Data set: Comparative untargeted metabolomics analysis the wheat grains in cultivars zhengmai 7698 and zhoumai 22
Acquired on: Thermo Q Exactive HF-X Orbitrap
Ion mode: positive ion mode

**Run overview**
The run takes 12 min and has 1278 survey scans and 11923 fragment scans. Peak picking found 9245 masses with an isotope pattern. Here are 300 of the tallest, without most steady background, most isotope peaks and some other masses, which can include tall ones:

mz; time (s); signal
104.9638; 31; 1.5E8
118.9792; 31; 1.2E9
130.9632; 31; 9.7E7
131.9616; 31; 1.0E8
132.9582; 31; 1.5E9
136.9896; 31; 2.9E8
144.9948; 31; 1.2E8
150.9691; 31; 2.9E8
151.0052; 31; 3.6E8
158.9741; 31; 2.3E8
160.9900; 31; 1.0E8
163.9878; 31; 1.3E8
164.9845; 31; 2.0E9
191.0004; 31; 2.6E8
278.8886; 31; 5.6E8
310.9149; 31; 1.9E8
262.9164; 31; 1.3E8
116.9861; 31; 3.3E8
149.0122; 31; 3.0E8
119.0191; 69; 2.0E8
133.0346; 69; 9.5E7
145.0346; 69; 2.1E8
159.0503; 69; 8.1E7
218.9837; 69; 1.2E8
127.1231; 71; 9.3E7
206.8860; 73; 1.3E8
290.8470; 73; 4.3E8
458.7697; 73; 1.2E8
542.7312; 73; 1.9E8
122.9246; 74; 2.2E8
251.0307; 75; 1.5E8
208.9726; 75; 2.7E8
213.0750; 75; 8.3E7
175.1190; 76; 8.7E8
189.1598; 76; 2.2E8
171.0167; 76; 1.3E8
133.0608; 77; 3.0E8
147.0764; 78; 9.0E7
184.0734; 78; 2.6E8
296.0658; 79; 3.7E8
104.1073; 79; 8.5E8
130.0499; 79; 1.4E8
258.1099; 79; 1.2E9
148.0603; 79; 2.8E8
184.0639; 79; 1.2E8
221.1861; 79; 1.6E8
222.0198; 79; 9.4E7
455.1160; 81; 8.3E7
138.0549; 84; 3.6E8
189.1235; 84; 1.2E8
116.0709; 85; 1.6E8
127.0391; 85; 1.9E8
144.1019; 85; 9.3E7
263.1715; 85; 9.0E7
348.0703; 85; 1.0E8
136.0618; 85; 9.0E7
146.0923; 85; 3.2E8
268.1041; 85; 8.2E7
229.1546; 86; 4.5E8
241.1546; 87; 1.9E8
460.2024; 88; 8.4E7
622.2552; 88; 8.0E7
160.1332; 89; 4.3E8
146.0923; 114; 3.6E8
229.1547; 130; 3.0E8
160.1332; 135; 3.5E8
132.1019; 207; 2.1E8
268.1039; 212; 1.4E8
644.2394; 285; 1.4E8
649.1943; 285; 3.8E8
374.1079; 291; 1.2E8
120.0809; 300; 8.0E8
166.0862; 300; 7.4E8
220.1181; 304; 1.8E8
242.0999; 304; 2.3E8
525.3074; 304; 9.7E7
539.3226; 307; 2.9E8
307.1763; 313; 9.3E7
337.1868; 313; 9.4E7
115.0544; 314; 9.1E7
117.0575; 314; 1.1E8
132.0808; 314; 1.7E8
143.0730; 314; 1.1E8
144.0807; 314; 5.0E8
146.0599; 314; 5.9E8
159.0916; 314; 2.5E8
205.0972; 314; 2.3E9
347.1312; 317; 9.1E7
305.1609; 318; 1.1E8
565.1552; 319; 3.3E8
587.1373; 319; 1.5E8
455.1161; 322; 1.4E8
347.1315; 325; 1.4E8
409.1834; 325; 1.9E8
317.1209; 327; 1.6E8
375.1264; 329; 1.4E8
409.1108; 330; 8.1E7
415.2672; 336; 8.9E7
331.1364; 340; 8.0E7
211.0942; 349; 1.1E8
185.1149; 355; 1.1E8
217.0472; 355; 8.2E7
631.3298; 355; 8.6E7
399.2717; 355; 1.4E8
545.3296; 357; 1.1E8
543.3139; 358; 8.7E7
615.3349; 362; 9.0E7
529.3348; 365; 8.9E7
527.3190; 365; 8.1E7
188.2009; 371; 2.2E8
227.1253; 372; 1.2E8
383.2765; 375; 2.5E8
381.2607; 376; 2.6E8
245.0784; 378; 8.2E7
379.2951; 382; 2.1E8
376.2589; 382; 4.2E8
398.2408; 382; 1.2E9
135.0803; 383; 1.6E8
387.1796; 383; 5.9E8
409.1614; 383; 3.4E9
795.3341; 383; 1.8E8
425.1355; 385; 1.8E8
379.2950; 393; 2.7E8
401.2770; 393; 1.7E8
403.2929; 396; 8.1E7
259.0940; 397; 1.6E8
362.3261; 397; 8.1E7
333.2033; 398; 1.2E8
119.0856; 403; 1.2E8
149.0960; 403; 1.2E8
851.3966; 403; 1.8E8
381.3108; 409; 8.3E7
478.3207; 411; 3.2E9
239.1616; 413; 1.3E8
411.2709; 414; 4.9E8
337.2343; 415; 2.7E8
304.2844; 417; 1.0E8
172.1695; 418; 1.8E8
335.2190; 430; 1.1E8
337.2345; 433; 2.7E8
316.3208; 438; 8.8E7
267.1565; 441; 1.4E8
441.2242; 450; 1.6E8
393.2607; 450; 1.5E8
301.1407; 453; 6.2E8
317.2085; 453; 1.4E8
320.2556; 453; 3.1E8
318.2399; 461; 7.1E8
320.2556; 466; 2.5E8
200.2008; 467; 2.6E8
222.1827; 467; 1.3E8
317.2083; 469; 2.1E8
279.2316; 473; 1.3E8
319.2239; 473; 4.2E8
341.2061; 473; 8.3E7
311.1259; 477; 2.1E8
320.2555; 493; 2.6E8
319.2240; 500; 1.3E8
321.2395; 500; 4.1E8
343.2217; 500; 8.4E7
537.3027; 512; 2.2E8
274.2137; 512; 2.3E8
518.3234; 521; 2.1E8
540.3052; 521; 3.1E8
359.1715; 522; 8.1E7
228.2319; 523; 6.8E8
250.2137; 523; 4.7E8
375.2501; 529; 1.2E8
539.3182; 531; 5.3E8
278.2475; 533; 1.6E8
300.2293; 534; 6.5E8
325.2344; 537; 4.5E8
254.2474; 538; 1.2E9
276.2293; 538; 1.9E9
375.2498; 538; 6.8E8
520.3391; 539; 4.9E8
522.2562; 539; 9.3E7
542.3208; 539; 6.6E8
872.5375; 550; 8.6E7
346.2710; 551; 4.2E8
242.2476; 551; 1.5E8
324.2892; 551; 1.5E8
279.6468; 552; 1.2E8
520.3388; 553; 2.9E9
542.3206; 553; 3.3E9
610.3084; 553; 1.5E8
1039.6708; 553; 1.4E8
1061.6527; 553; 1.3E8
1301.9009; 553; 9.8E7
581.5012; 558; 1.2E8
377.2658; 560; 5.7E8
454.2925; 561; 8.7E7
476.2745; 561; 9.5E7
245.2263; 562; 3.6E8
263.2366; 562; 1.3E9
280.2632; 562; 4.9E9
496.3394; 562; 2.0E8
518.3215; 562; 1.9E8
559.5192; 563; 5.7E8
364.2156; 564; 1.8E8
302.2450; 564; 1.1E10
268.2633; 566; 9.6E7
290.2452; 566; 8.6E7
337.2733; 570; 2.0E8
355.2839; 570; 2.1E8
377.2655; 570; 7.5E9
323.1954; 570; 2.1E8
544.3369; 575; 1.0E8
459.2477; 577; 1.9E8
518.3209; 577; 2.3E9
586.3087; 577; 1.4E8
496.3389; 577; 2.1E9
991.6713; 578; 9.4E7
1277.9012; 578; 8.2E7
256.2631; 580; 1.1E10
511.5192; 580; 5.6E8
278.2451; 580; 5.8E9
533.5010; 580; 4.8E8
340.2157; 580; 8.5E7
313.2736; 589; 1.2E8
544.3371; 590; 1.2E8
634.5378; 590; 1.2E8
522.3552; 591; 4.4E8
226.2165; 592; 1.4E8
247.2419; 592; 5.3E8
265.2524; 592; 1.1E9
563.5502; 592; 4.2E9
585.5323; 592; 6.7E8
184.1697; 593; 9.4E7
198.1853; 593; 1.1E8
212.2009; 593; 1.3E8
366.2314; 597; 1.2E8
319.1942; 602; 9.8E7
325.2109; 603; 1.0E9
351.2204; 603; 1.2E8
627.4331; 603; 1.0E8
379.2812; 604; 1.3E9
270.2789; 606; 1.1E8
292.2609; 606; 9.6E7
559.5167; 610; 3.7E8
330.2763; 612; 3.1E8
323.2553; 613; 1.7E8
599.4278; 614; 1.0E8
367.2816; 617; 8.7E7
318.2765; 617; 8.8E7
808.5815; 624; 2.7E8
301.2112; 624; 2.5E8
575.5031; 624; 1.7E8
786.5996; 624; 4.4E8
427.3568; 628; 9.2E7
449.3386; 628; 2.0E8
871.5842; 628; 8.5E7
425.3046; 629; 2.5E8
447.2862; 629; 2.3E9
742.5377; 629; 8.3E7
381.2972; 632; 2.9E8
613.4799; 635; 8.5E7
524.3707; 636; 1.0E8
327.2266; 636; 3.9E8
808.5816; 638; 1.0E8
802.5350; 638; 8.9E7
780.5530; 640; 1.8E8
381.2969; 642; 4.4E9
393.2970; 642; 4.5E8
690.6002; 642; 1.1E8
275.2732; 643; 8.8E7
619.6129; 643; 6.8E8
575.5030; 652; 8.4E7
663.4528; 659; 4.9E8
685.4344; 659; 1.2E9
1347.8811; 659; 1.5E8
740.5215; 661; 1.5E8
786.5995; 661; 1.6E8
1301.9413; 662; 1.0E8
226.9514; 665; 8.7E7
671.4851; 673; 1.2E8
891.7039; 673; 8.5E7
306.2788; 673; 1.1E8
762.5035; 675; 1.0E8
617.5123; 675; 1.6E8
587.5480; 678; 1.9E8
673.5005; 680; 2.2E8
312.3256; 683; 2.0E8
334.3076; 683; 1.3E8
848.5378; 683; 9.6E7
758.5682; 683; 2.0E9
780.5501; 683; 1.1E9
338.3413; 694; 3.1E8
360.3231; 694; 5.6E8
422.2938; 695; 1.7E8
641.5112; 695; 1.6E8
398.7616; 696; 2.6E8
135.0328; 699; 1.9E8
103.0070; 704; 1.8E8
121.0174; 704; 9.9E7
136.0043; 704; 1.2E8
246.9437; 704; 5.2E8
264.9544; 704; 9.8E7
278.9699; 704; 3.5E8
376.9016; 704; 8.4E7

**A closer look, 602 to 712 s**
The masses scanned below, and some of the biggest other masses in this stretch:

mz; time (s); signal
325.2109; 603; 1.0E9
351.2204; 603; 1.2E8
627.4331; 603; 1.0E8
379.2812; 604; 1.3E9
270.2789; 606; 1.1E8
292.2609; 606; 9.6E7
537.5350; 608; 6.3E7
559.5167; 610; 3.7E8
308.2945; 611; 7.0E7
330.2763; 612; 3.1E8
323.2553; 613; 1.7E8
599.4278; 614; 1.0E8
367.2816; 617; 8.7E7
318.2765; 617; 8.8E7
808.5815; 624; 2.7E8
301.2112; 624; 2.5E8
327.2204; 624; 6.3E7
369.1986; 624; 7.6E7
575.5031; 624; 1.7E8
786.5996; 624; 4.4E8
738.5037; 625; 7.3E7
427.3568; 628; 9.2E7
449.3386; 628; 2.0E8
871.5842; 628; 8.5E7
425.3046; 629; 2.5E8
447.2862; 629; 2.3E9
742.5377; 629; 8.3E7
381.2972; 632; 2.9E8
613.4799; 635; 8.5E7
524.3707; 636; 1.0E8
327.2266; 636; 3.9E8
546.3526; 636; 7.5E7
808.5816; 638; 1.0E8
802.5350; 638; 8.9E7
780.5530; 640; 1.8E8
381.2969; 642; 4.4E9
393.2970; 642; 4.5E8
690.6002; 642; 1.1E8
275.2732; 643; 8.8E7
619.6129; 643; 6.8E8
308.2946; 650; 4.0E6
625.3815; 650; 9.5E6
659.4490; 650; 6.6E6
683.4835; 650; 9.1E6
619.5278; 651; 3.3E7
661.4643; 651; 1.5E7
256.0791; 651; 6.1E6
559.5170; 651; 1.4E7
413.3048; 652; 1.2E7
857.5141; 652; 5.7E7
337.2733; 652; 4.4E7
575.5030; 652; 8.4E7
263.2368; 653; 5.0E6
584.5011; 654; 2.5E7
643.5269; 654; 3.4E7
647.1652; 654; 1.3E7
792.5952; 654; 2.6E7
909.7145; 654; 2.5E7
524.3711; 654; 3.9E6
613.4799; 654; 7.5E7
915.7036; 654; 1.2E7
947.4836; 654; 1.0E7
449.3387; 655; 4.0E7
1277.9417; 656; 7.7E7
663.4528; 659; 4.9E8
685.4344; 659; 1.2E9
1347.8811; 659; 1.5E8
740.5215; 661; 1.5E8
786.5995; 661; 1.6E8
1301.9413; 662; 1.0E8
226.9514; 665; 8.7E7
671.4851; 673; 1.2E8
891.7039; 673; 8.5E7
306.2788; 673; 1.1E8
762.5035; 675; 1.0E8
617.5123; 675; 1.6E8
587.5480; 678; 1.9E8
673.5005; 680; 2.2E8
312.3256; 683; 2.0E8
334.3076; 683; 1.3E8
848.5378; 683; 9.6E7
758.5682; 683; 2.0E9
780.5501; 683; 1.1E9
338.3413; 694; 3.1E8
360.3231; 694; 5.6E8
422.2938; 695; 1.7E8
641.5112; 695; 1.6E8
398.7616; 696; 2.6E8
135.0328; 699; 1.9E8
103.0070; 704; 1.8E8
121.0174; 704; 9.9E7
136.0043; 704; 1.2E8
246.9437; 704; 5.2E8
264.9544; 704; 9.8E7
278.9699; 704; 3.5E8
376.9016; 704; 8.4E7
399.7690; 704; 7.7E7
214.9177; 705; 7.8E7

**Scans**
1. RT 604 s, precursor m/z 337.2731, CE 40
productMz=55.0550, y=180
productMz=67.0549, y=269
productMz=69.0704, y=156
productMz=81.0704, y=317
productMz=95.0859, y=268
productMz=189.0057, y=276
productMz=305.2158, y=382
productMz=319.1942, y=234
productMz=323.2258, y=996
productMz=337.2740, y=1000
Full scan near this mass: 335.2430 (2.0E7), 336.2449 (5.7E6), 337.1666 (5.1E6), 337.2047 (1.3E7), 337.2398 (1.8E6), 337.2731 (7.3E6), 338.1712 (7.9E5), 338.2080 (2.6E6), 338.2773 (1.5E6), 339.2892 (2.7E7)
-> Ion formula probably C21H37O3+. This scan alone may not settle the call. The spectrum may be mixed.

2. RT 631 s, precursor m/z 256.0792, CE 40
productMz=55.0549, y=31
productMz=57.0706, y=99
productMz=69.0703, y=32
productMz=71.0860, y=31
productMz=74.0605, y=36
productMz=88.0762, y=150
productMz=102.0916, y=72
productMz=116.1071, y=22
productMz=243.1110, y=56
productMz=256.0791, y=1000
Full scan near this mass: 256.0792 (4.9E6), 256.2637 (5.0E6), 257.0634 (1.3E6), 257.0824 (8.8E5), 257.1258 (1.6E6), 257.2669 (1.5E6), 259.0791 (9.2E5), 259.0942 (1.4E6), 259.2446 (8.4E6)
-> Candidate ion formulas, none certain: C15H14NOS+, score 0.61; C9H15NNaO6+, score 0.16. The first would be C15H13NOS as [M+H]+. Assuming C15H14NOS+: assigned ions: 74.0605 C3H8NO+, 69.0703 C5H9+, 55.0549 C4H7+. The spectrum may be mixed.

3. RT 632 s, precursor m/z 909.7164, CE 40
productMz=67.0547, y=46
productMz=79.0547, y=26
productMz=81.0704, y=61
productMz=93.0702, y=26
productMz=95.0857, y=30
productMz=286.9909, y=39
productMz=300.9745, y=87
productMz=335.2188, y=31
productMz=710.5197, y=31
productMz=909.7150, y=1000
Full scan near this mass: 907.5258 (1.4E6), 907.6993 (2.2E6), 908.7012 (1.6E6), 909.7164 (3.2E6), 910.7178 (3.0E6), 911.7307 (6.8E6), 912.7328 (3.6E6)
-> Ion formula probably C55H98NaO8+. (p = 0.81).
Peaks:
- 67.0547: C5H7+
- 79.0547: C6H7+
- 81.0704: C6H9+
- 93.0702: C7H9+
- 95.0857: C7H11+
- 335.2188: C18H32NaO4+
- 909.7150: C55H98NaO8+ precursor

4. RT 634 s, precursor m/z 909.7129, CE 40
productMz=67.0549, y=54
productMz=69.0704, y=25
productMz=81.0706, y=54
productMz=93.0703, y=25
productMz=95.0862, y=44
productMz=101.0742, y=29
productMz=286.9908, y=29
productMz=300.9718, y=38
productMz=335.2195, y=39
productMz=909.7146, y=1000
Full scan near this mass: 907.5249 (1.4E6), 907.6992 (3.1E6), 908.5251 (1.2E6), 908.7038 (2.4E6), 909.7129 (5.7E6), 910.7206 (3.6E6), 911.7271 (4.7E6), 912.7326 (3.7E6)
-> Ion formula probably C55H98NaO8+.
Peaks:
- 67.0549: C5H7+
- 69.0704: C5H9+
- 81.0706: C6H9+
- 93.0703: C7H9+
- 95.0862: C7H11+
- 335.2195: C18H32NaO4+
- 909.7146: C55H98NaO8+ precursor

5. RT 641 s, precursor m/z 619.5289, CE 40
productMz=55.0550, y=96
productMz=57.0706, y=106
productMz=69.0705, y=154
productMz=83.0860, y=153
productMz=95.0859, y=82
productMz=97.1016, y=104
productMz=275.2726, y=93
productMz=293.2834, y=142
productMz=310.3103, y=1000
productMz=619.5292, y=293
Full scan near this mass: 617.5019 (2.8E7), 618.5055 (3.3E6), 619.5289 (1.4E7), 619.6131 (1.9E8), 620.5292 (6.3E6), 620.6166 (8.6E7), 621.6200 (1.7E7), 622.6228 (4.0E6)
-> By mass alone: 97.1016 C7H13+, 95.0859 C7H11+, 83.0860 C6H11+, 69.0705 C5H9+, 57.0706 C4H9+, 55.0550 C4H7+. The spectrum may be mixed.

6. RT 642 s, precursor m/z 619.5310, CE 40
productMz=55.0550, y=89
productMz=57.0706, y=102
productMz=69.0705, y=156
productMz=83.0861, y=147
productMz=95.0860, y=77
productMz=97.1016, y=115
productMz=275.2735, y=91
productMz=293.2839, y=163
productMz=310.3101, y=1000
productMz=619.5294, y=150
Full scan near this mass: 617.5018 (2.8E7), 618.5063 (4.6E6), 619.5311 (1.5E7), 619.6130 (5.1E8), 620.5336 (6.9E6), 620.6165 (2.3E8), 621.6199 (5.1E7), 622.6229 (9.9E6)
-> By mass alone: 97.1016 C7H13+, 95.0860 C7H11+, 83.0861 C6H11+, 69.0705 C5H9+, 57.0706 C4H9+, 55.0550 C4H7+. The spectrum may be mixed.

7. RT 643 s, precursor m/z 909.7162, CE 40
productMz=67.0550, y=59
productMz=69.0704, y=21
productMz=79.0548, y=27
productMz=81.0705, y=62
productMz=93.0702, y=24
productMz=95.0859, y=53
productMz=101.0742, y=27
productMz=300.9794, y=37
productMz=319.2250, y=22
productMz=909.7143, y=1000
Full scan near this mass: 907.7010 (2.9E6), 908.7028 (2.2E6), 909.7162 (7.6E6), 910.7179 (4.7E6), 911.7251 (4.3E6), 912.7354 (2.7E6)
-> Ion formula probably C55H98NaO8+.
Peaks:
- 67.0550: C5H7+
- 69.0704: C5H9+
- 79.0548: C6H7+
- 81.0705: C6H9+
- 93.0702: C7H9+
- 95.0859: C7H11+
- 319.2250: C18H32NaO3+
- 909.7143: C55H98NaO8+ precursor

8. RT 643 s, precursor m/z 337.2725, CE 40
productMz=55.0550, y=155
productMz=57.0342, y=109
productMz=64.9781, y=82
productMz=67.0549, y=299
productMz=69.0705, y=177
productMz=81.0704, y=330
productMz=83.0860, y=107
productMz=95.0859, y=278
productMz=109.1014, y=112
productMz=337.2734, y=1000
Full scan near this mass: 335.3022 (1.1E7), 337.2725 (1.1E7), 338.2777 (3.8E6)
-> The ion is C21H37O3+. This scan alone may not settle the call. (p = 0.96).
Peaks:
- 55.0550: C4H7+
- 57.0342: C3H5O+
- 67.0549: C5H7+
- 69.0705: C5H9+
- 81.0704: C6H9+
- 83.0860: C6H11+
- 95.0859: C7H11+
- 109.1014: C8H13+
- 337.2734: C21H37O3+ precursor

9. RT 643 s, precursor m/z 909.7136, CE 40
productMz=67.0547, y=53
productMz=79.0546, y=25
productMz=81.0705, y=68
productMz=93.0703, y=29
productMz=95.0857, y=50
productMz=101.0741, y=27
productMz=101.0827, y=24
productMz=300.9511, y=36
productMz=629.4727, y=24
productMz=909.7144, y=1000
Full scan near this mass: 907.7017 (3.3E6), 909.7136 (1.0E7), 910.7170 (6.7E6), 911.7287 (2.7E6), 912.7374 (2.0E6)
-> Ion formula probably C55H98NaO8+.
Peaks:
- 67.0547: C5H7+
- 79.0546: C6H7+
- 81.0705: C6H9+
- 93.0703: C7H9+
- 95.0857: C7H11+
- 909.7144: C55H98NaO8+ precursor

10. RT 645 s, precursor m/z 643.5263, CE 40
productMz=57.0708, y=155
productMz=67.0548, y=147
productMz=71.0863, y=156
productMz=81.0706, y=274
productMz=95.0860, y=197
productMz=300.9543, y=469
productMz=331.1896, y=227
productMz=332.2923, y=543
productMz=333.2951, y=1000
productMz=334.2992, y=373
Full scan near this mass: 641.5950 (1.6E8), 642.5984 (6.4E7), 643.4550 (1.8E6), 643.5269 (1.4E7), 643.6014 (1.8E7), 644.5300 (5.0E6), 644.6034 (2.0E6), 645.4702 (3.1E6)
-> By mass alone: 95.0860 C7H11+, 81.0706 C6H9+, 71.0863 C5H11+, 67.0548 C5H7+, 57.0708 C4H9+. The spectrum may be mixed.

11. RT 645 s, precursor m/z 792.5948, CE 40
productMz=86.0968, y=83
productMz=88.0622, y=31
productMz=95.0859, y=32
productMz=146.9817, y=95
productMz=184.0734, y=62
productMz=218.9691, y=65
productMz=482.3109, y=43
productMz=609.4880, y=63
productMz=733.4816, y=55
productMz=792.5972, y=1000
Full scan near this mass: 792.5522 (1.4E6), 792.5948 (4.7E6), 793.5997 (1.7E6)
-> By mass alone: 95.0859 C7H11+, 86.0968 C5H12N+.

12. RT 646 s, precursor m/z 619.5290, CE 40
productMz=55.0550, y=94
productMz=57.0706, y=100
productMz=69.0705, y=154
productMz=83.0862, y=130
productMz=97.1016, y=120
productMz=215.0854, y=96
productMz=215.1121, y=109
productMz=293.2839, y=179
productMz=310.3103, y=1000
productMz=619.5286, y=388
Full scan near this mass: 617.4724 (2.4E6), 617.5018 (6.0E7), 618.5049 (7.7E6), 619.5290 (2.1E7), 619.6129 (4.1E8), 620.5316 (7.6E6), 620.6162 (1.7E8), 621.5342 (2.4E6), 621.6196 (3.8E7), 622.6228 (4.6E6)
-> Ion formula probably C39H71O5+. Another ion of the same compound would help confirm this. Some main peaks are unassigned, so the spectrum may be mixed. The spectrum may be mixed.

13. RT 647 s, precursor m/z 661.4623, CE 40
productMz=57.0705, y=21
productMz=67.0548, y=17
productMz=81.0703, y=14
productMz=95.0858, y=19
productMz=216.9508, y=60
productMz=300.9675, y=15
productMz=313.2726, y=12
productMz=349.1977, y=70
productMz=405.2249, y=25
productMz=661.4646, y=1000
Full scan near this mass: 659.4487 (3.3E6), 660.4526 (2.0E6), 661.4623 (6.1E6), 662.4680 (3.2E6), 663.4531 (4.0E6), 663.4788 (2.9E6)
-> The ion is C37H66NaO8+.

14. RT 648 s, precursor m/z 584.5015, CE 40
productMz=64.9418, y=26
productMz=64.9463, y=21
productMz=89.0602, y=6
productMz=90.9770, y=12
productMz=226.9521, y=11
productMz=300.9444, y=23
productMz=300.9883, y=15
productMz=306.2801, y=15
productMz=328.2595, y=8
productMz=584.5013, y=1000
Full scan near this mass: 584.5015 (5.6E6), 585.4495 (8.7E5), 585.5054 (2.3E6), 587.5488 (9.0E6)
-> Likely inorganic or metal-containing ion. (p = 0.80)

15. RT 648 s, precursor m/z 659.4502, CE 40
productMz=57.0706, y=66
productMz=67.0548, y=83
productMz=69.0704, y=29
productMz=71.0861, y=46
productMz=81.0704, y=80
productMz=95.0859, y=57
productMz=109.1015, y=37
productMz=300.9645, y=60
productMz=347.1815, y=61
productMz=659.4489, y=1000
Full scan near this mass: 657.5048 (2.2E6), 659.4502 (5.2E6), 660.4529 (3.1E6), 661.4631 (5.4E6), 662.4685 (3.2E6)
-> Ion formula probably C37H64NaO8+. (p = 0.56).
Peaks:
- 57.0706: C4H9+
- 67.0548: C5H7+
- 69.0704: C5H9+
- 71.0861: C5H11+
- 81.0704: C6H9+
- 95.0859: C7H11+
- 109.1015: C8H13+
- 659.4489: C37H64NaO8+ precursor

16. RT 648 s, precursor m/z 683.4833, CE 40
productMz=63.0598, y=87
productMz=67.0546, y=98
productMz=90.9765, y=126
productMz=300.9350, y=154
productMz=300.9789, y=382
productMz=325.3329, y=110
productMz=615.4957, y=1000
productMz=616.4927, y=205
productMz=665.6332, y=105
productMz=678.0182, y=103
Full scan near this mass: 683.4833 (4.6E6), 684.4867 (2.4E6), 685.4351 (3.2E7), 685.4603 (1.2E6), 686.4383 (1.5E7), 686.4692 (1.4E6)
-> By mass alone: 67.0546 C5H7+.

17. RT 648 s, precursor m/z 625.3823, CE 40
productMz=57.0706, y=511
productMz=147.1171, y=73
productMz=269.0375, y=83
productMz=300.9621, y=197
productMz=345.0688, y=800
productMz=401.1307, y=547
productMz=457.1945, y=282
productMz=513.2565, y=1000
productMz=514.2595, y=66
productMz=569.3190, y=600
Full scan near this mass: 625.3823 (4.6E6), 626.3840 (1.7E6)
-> By mass alone: 147.1171 C11H15+, 57.0706 C4H9+.

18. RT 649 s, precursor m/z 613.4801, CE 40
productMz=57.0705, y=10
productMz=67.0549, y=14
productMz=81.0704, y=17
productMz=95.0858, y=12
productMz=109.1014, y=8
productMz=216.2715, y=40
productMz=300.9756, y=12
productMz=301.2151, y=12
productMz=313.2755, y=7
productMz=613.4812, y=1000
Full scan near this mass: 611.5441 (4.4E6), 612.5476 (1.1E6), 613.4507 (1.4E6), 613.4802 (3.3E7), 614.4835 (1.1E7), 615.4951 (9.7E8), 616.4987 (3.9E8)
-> The ion is C39H65O5+. This scan alone may not settle the call. (p = 0.97).
Peaks:
- 57.0705: C4H9+
- 67.0549: C5H7+
- 81.0704: C6H9+
- 95.0858: C7H11+
- 109.1014: C8H13+
- 313.2755: C19H37O3+
- 613.4812: C39H65O5+ precursor

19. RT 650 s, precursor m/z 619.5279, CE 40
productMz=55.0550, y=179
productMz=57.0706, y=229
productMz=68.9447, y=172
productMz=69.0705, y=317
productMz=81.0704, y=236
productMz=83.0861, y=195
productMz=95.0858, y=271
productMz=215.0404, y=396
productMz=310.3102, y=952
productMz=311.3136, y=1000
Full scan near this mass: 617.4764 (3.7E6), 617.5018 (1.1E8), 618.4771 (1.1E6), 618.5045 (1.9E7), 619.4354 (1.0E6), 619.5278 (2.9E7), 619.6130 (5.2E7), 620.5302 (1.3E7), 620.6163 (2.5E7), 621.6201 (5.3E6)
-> Ion formula probably C39H71O5+. This scan alone may not settle the call. Some main peaks are unassigned, so the spectrum may be mixed. The spectrum may be mixed.

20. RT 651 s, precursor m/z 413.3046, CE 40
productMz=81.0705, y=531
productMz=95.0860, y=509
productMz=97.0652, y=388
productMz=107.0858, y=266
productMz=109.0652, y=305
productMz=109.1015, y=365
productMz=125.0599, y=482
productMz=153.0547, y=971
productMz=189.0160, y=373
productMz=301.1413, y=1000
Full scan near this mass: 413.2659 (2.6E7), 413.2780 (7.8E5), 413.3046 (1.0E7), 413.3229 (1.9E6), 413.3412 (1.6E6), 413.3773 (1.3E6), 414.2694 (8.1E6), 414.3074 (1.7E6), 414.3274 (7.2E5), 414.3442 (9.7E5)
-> Ion C27H41O3+, likely [M+H]+ of C27H40O3; structure open. (p = 0.75) The spectrum may be mixed.
Structure candidates for C27H40O3 [M+H]+, most likely first:
- Testosterone cypionate, CC12CCC(=O)C=C1CCC1C2CCC2(C)C(OC(=O)CCC3CCCC3)CCC12, p=8%
- CC(=CCCC(C)C1CCC2C3CCC4=CC(=O)CCC4(C)C3CCC12C)C(=O)O, p=4%
- something else, p=88%
Peaks:
- 81.0705: C6H9+
- 95.0860: C7H11+
- 97.0652: C6H9O+
- 107.0858: C8H11+
- 109.0652: C7H9O+
- 109.1015: C8H13+
- 125.0599: C7H9O2+
- 153.0547: C8H9O3+

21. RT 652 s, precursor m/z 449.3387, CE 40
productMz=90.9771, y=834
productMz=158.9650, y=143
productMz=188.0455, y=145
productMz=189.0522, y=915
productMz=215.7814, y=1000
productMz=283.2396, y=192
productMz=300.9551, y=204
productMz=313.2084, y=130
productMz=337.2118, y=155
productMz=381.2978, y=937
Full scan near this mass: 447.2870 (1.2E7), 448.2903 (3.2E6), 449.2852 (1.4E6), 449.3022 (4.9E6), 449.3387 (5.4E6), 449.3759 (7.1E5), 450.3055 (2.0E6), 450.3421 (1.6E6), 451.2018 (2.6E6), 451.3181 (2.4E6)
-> The ion is C29H46NaO2+. Another ion of the same compound would help confirm this. The spectrum may be mixed.

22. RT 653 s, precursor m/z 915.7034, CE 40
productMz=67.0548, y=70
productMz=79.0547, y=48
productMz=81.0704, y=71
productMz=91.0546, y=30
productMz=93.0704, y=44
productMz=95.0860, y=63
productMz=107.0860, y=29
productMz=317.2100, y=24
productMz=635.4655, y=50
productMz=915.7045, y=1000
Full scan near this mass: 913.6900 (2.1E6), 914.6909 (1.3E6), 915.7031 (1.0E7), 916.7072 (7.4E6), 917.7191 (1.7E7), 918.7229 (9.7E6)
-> Ion C57H96NaO7+, likely [M+Na]+ of C57H96O7; structure open. (p = 0.81).
Peaks:
- 67.0548: C5H7+
- 79.0547: C6H7+
- 81.0704: C6H9+
- 91.0546: C7H7+
- 93.0704: C7H9+
- 95.0860: C7H11+
- 107.0860: C8H11+
- 317.2100: C18H30NaO3+
- 635.4655: C39H64NaO5+
- 915.7045: C57H96NaO7+ precursor

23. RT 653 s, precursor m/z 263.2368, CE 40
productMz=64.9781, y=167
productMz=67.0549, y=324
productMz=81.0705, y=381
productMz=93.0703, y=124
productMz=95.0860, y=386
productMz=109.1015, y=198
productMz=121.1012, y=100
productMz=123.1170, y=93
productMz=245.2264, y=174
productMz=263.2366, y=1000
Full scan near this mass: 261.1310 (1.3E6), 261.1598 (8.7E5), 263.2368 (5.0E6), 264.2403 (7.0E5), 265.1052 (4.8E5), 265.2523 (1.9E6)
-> The ion is C18H31O+. (p = 1.00).
Peaks:
- 67.0549: C5H7+
- 81.0705: C6H9+
- 93.0703: C7H9+
- 95.0860: C7H11+
- 109.1015: C8H13+
- 121.1012: C9H13+
- 123.1170: C9H15+
- 245.2264: C18H29+ loss of H2O
- 263.2366: C18H31O+ precursor

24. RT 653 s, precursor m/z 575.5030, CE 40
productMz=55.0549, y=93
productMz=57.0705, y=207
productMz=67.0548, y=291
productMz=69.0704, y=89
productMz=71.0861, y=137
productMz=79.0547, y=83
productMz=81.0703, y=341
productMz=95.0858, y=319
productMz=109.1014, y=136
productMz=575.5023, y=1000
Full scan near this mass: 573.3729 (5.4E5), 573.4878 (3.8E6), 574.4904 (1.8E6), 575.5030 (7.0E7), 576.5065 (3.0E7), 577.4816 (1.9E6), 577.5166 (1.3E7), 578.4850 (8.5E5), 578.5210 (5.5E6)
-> The ion is C37H67O4+. (p = 1.00).
Peaks:
- 55.0549: C4H7+
- 57.0705: C4H9+
- 67.0548: C5H7+
- 69.0704: C5H9+
- 71.0861: C5H11+
- 79.0547: C6H7+
- 81.0703: C6H9+
- 95.0858: C7H11+
- 109.1014: C8H13+
- 575.5023: C37H67O4+ precursor

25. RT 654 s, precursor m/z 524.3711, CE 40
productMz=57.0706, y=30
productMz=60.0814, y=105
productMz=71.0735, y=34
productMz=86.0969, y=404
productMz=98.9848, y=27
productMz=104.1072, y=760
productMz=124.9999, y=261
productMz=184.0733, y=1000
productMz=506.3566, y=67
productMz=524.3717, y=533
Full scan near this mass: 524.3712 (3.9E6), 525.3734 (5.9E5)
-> Lipid: LPC 18:0 (C26H54NO7P, [M+H]+). The spectrum gives chain length, not branching or attachment site.
Peaks:
- 60.0814: C3H10N+
- 86.0969: C5H12N+
- 104.1072: C5H14NO+
- 124.9999: C2H6O4P+
- 184.0733: C5H15NO4P+
- 524.3717: C26H55NO7P+ precursor

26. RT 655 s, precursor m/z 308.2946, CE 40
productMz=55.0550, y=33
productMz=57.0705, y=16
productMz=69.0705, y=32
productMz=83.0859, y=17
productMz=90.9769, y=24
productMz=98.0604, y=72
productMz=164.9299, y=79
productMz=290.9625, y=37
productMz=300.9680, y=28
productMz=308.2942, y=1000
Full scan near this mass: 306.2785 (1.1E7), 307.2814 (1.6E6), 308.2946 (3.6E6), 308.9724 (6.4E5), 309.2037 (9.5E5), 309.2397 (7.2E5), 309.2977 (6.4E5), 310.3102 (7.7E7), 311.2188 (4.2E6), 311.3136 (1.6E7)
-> Ion formula probably C20H38NO+. (p = 0.66).
Peaks:
- 55.0550: C4H7+
- 57.0705: C4H9+
- 69.0705: C5H9+
- 83.0859: C6H11+
- 98.0604: C5H8NO+
- 308.2942: C20H38NO+ precursor

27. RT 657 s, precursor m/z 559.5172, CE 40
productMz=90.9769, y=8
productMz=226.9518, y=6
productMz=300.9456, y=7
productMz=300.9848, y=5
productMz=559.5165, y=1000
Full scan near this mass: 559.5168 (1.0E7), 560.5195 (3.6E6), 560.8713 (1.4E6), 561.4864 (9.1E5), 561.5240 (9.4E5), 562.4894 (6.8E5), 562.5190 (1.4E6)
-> The ion is C34H68N2NaO2+. Another ion of the same compound would help confirm this.

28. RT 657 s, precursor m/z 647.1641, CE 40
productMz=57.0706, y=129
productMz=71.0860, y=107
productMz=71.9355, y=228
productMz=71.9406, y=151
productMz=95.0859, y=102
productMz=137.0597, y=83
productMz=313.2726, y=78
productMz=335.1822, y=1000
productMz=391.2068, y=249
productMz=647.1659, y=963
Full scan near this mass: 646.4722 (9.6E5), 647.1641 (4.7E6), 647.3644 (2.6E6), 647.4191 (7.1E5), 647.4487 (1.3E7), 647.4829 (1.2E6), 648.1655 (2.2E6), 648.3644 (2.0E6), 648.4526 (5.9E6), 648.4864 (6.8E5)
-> By mass alone: 95.0859 C7H11+, 71.0860 C5H11+, 57.0706 C4H9+. Candidate ion formulas, none certain: C30H32ClN2O12+, score 0.09. The spectrum may be mixed.

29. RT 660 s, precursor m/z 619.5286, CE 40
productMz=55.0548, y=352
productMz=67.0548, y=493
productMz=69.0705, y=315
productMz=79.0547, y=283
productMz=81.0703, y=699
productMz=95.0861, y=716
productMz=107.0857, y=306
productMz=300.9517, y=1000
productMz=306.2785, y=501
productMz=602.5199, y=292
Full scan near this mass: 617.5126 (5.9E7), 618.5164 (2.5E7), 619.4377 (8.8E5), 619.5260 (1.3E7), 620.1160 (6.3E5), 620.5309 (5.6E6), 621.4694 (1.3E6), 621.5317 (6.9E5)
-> Ion formula probably C39H71O5+. This scan alone may not settle the call. (p = 0.80).
Peaks:
- 55.0548: C4H7+
- 67.0548: C5H7+
- 69.0705: C5H9+
- 79.0547: C6H7+
- 81.0703: C6H9+
- 95.0861: C7H11+
- 107.0857: C8H11+

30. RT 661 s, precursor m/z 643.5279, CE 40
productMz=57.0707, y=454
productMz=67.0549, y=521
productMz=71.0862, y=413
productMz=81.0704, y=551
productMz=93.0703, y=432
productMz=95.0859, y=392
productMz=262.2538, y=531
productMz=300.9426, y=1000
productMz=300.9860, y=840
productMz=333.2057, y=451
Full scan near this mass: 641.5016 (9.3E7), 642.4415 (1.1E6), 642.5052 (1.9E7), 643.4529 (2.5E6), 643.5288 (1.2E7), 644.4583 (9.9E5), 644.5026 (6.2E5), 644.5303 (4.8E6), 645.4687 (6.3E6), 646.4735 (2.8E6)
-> The ion is C39H72NaO5+. This scan alone may not settle the call. (p = 0.96).
Peaks:
- 57.0707: C4H9+
- 67.0549: C5H7+
- 71.0862: C5H11+
- 81.0704: C6H9+
- 93.0703: C7H9+
- 95.0859: C7H11+

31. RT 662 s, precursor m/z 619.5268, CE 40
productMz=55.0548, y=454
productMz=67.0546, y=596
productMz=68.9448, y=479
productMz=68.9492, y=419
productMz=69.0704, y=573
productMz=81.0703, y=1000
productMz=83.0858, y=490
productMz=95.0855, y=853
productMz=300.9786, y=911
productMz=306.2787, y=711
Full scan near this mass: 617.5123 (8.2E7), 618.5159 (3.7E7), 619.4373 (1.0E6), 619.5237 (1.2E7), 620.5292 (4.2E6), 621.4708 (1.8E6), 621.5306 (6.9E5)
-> Ion C39H71O5+, likely [M+H]+ of C39H70O5; structure open. This scan alone may not settle the call. (p = 0.76).
Peaks:
- 55.0548: C4H7+
- 67.0546: C5H7+
- 69.0704: C5H9+
- 81.0703: C6H9+
- 83.0858: C6H11+
- 95.0855: C7H11+

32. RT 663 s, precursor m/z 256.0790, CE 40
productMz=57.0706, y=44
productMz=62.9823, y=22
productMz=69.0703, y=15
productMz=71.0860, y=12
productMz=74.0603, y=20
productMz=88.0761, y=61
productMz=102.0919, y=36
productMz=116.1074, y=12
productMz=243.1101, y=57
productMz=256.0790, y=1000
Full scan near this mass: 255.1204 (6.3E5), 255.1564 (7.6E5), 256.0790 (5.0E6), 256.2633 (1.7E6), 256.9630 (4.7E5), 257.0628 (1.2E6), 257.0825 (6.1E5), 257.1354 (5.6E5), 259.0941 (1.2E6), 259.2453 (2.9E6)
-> By mass alone: 116.1074 C6H14NO+, 102.0919 C5H12NO+, 88.0761 C4H10NO+, 74.0603 C3H8NO+, 71.0860 C5H11+, 69.0703 C5H9+, 57.0706 C4H9+.

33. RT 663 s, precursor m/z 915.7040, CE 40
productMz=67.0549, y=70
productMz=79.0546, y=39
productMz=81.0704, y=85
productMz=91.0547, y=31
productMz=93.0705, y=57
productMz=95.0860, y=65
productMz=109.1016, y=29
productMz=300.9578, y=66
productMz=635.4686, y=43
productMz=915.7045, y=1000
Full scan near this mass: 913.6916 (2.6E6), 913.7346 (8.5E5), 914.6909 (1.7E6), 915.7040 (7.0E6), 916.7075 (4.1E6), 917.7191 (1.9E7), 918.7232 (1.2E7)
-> Ion C57H96NaO7+, likely [M+Na]+ of C57H96O7; structure open. (p = 0.80).
Peaks:
- 67.0549: C5H7+
- 79.0546: C6H7+
- 81.0704: C6H9+
- 91.0547: C7H7+
- 93.0705: C7H9+
- 95.0860: C7H11+
- 109.1016: C8H13+
- 915.7045: C57H96NaO7+ precursor

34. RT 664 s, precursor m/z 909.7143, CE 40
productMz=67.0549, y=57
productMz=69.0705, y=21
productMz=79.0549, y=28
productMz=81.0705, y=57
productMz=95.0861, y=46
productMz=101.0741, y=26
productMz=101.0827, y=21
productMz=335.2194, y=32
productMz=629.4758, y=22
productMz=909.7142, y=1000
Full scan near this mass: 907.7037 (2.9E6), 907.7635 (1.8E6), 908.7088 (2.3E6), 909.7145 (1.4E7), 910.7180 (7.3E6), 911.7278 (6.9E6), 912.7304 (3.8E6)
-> Ion formula probably C55H98NaO8+.
Peaks:
- 67.0549: C5H7+
- 69.0705: C5H9+
- 79.0549: C6H7+
- 81.0705: C6H9+
- 95.0861: C7H11+
- 335.2194: C18H32NaO4+
- 629.4758: C37H66NaO6+
- 909.7142: C55H98NaO8+ precursor

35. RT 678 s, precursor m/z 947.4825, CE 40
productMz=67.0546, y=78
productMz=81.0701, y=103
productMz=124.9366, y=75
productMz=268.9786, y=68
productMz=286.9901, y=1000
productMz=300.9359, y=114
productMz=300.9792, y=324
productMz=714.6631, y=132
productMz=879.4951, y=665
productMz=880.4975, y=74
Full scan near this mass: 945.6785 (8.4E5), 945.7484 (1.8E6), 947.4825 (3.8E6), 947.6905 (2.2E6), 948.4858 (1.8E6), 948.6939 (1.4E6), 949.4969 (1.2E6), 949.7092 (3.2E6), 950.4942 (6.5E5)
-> By mass alone: 81.0701 C6H9+, 67.0546 C5H7+.

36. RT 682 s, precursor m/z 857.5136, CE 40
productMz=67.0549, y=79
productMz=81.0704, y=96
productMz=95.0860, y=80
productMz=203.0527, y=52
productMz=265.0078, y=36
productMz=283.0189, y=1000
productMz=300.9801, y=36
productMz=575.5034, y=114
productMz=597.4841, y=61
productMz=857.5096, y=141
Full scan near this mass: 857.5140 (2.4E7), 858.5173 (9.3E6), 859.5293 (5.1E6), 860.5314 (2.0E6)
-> Ion C43H79NaO13P+, likely [M+Na]+ of C43H79O13P; structure open. (p = 0.98).
Peaks:
- 67.0549: C5H7+
- 81.0704: C6H9+
- 95.0860: C7H11+
- 203.0527: C6H12NaO6+
- 283.0189: C6H13NaO9P+
- 857.5096: C43H79NaO13P+ precursor

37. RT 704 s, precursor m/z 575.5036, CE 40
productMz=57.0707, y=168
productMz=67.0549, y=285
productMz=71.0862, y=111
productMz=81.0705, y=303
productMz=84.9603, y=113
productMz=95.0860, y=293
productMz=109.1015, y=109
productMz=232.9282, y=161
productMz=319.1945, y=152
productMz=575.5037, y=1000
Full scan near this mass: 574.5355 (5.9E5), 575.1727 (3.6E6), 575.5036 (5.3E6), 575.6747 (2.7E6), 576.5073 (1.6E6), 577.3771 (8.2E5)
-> This mass peaks at the same time as that of scan 36, whose fragments include this mass, so it may be a piece broken off in the ion source. Without that clue: Ion formula probably C37H67O4+. (p = 0.82) The spectrum may be mixed.
Peaks:
- 57.0707: C4H9+
- 67.0549: C5H7+
- 71.0862: C5H11+
- 81.0705: C6H9+
- 95.0860: C7H11+
- 109.1015: C8H13+
- 575.5037: C37H67O4+ precursor

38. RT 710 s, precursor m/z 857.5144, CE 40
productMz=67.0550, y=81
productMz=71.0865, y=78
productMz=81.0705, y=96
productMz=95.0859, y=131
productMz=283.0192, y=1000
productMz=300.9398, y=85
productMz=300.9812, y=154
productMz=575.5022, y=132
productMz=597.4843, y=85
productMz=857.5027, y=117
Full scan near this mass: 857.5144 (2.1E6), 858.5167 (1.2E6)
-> Ion C43H79NaO13P+, likely [M+Na]+ of C43H79O13P; structure open. (p = 0.91). Class: Glycerophospholipids. This scan alone may not settle the call.
Peaks:
- 67.0550: C5H7+
- 71.0865: C5H11+
- 81.0705: C6H9+
- 95.0859: C7H11+
- 283.0192: C6H13NaO9P+

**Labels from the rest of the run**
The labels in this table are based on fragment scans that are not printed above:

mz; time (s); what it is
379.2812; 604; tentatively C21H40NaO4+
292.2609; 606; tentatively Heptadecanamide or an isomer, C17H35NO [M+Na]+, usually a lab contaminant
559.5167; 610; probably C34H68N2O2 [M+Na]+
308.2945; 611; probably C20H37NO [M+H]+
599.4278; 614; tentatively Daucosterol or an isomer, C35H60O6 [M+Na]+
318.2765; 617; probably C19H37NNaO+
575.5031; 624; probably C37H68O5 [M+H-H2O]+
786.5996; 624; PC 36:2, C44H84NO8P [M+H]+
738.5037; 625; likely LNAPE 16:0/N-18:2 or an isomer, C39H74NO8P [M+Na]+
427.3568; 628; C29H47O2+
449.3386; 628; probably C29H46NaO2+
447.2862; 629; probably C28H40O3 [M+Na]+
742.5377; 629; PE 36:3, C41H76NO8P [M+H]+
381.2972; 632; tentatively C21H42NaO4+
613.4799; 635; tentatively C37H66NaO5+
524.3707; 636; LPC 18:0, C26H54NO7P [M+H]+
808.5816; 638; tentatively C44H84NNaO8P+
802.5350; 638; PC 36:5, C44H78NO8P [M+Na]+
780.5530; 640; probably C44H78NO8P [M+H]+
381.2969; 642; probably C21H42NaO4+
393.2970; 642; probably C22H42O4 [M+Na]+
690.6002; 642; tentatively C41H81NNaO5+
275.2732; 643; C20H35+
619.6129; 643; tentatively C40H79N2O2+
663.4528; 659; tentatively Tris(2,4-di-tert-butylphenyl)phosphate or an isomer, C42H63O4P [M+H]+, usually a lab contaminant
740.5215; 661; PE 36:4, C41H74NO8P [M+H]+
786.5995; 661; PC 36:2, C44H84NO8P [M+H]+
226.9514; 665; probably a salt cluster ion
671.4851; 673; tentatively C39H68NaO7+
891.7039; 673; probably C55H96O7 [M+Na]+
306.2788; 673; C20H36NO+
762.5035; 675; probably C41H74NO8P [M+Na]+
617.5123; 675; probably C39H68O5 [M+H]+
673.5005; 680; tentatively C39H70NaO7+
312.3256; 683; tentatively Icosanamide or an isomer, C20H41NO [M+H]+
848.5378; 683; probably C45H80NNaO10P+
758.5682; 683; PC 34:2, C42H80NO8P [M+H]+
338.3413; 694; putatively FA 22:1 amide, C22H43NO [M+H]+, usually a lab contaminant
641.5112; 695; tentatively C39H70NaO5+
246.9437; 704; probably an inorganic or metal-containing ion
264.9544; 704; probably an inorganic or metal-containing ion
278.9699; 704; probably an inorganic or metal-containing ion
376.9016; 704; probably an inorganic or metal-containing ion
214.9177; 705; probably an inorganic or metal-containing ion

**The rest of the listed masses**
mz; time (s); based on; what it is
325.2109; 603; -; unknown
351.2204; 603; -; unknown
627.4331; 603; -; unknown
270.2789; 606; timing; probably [M+H]+ of the molecule that gives 292.2609 (tentatively Heptadecanamide or an isomer), usually a lab contaminant
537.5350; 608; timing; probably [M+H]+ of the molecule that gives 559.5167 (C34H68N2O2)
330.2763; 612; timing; probably [M+Na]+ of the molecule that gives 308.2945 (C20H37NO)
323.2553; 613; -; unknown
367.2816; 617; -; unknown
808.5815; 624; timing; probably [M+Na]+ of the molecule that gives 786.5996 (PC 36:2)
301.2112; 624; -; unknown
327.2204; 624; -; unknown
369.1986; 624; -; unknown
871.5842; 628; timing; probably [2M+Na]+ of the molecule that gives 447.2862 (C28H40O3)
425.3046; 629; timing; probably [M+H]+ of the molecule that gives 447.2862 (C28H40O3)
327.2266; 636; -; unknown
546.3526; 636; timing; probably [M+Na]+ of the molecule that gives 524.3707 (LPC 18:0)
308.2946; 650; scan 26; tentatively C20H38NO+
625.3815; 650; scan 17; unknown
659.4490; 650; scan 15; tentatively C37H64NaO8+
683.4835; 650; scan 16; unknown
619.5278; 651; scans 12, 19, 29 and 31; probably C39H70O5 [M+H]+
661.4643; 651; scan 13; probably C37H66NaO8+
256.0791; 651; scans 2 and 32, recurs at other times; unknown (perhaps background, or a peak's tail)
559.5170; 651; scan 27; probably C34H68N2NaO2+
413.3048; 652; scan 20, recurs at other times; probably C27H40O3 [M+H]+ (the spectrum may be mixed) (perhaps background, or a peak's tail)
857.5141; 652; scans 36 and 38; probably C43H79O13P [M+Na]+
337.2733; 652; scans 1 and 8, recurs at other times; tentatively C21H37O3+ (the spectrum may be mixed) (perhaps background, or a peak's tail)
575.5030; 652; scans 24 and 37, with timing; C37H67O4+, probably an in-source fragment of the molecule that gives 857.5141 (C43H79O13P)
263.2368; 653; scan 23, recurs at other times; C18H31O+ (perhaps background, or a peak's tail)
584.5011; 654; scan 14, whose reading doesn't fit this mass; unknown
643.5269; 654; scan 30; probably C39H72NaO5+
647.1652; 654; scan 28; unknown
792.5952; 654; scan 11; unknown
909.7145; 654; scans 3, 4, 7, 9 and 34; tentatively C55H98NaO8+
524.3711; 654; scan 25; LPC 18:0, C26H54NO7P [M+H]+
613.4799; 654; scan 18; probably C39H65O5+
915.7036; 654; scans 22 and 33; probably C57H96O7 [M+Na]+
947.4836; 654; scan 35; unknown
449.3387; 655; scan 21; probably C29H46NaO2+ (the spectrum may be mixed)
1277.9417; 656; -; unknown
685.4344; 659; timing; probably [M+Na]+ of the molecule that gives 663.4528 (tentatively Tris(2,4-di-tert-butylphenyl)phosphate or an isomer), usually a lab contaminant
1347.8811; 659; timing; probably [2M+Na]+ of the molecule that gives 663.4528 (tentatively Tris(2,4-di-tert-butylphenyl)phosphate or an isomer), usually a lab contaminant
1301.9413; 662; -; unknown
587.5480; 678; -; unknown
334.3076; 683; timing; probably [M+Na]+ of the molecule that gives 312.3256 (tentatively Icosanamide or an isomer)
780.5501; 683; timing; probably [M+Na]+ of the molecule that gives 758.5682 (PC 34:2)
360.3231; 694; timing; probably [M+Na]+ of the molecule that gives 338.3413 (putatively FA 22:1 amide), usually a lab contaminant
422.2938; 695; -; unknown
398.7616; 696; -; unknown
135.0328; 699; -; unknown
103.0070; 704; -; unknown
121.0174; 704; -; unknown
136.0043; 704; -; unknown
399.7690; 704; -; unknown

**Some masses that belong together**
- At 606 s, 2 masses probably come from one molecule, tentatively Heptadecanamide or an isomer (C17H35NO), usually a lab contaminant: 292.2609 [M+Na]+ and 270.2789 [M+H]+.
- At 610 s, 2 masses probably come from one molecule, C34H68N2O2: 559.5167 [M+Na]+ and 537.5350 [M+H]+.
- At 611 s, 2 masses probably come from one molecule, C20H37NO: 308.2945 [M+H]+ and 330.2763 [M+Na]+.
- At 624 s, 2 masses probably come from one molecule, PC 36:2 (C44H84NO8P): 786.5996 [M+H]+ and 808.5815 [M+Na]+.
- At 629 s, 3 masses probably come from one molecule, C28H40O3: 447.2862 [M+Na]+, 425.3046 [M+H]+ and 871.5842 [2M+Na]+.
- At 636 s, 2 masses probably come from one molecule, LPC 18:0 (C26H54NO7P): 524.3707 [M+H]+ and 546.3526 [M+Na]+.
- At 652 s, 2 masses probably come from one molecule, C43H79O13P: 857.5141 [M+Na]+ and 575.5030 fragment.
- At 659 s, 3 masses probably come from one molecule, tentatively Tris(2,4-di-tert-butylphenyl)phosphate or an isomer (C42H63O4P), usually a lab contaminant: 663.4528 [M+H]+, 685.4344 [M+Na]+ and 1347.8811 [2M+Na]+.
- At 683 s, 2 masses probably come from one molecule, tentatively Icosanamide or an isomer (C20H41NO): 312.3256 [M+H]+ and 334.3076 [M+Na]+.
- At 683 s, 2 masses probably come from one molecule, PC 34:2 (C42H80NO8P): 758.5682 [M+H]+ and 780.5501 [M+Na]+.
- At 694 s, 2 masses probably come from one molecule, putatively FA 22:1 amide (C22H43NO), usually a lab contaminant: 338.3413 [M+H]+ and 360.3231 [M+Na]+.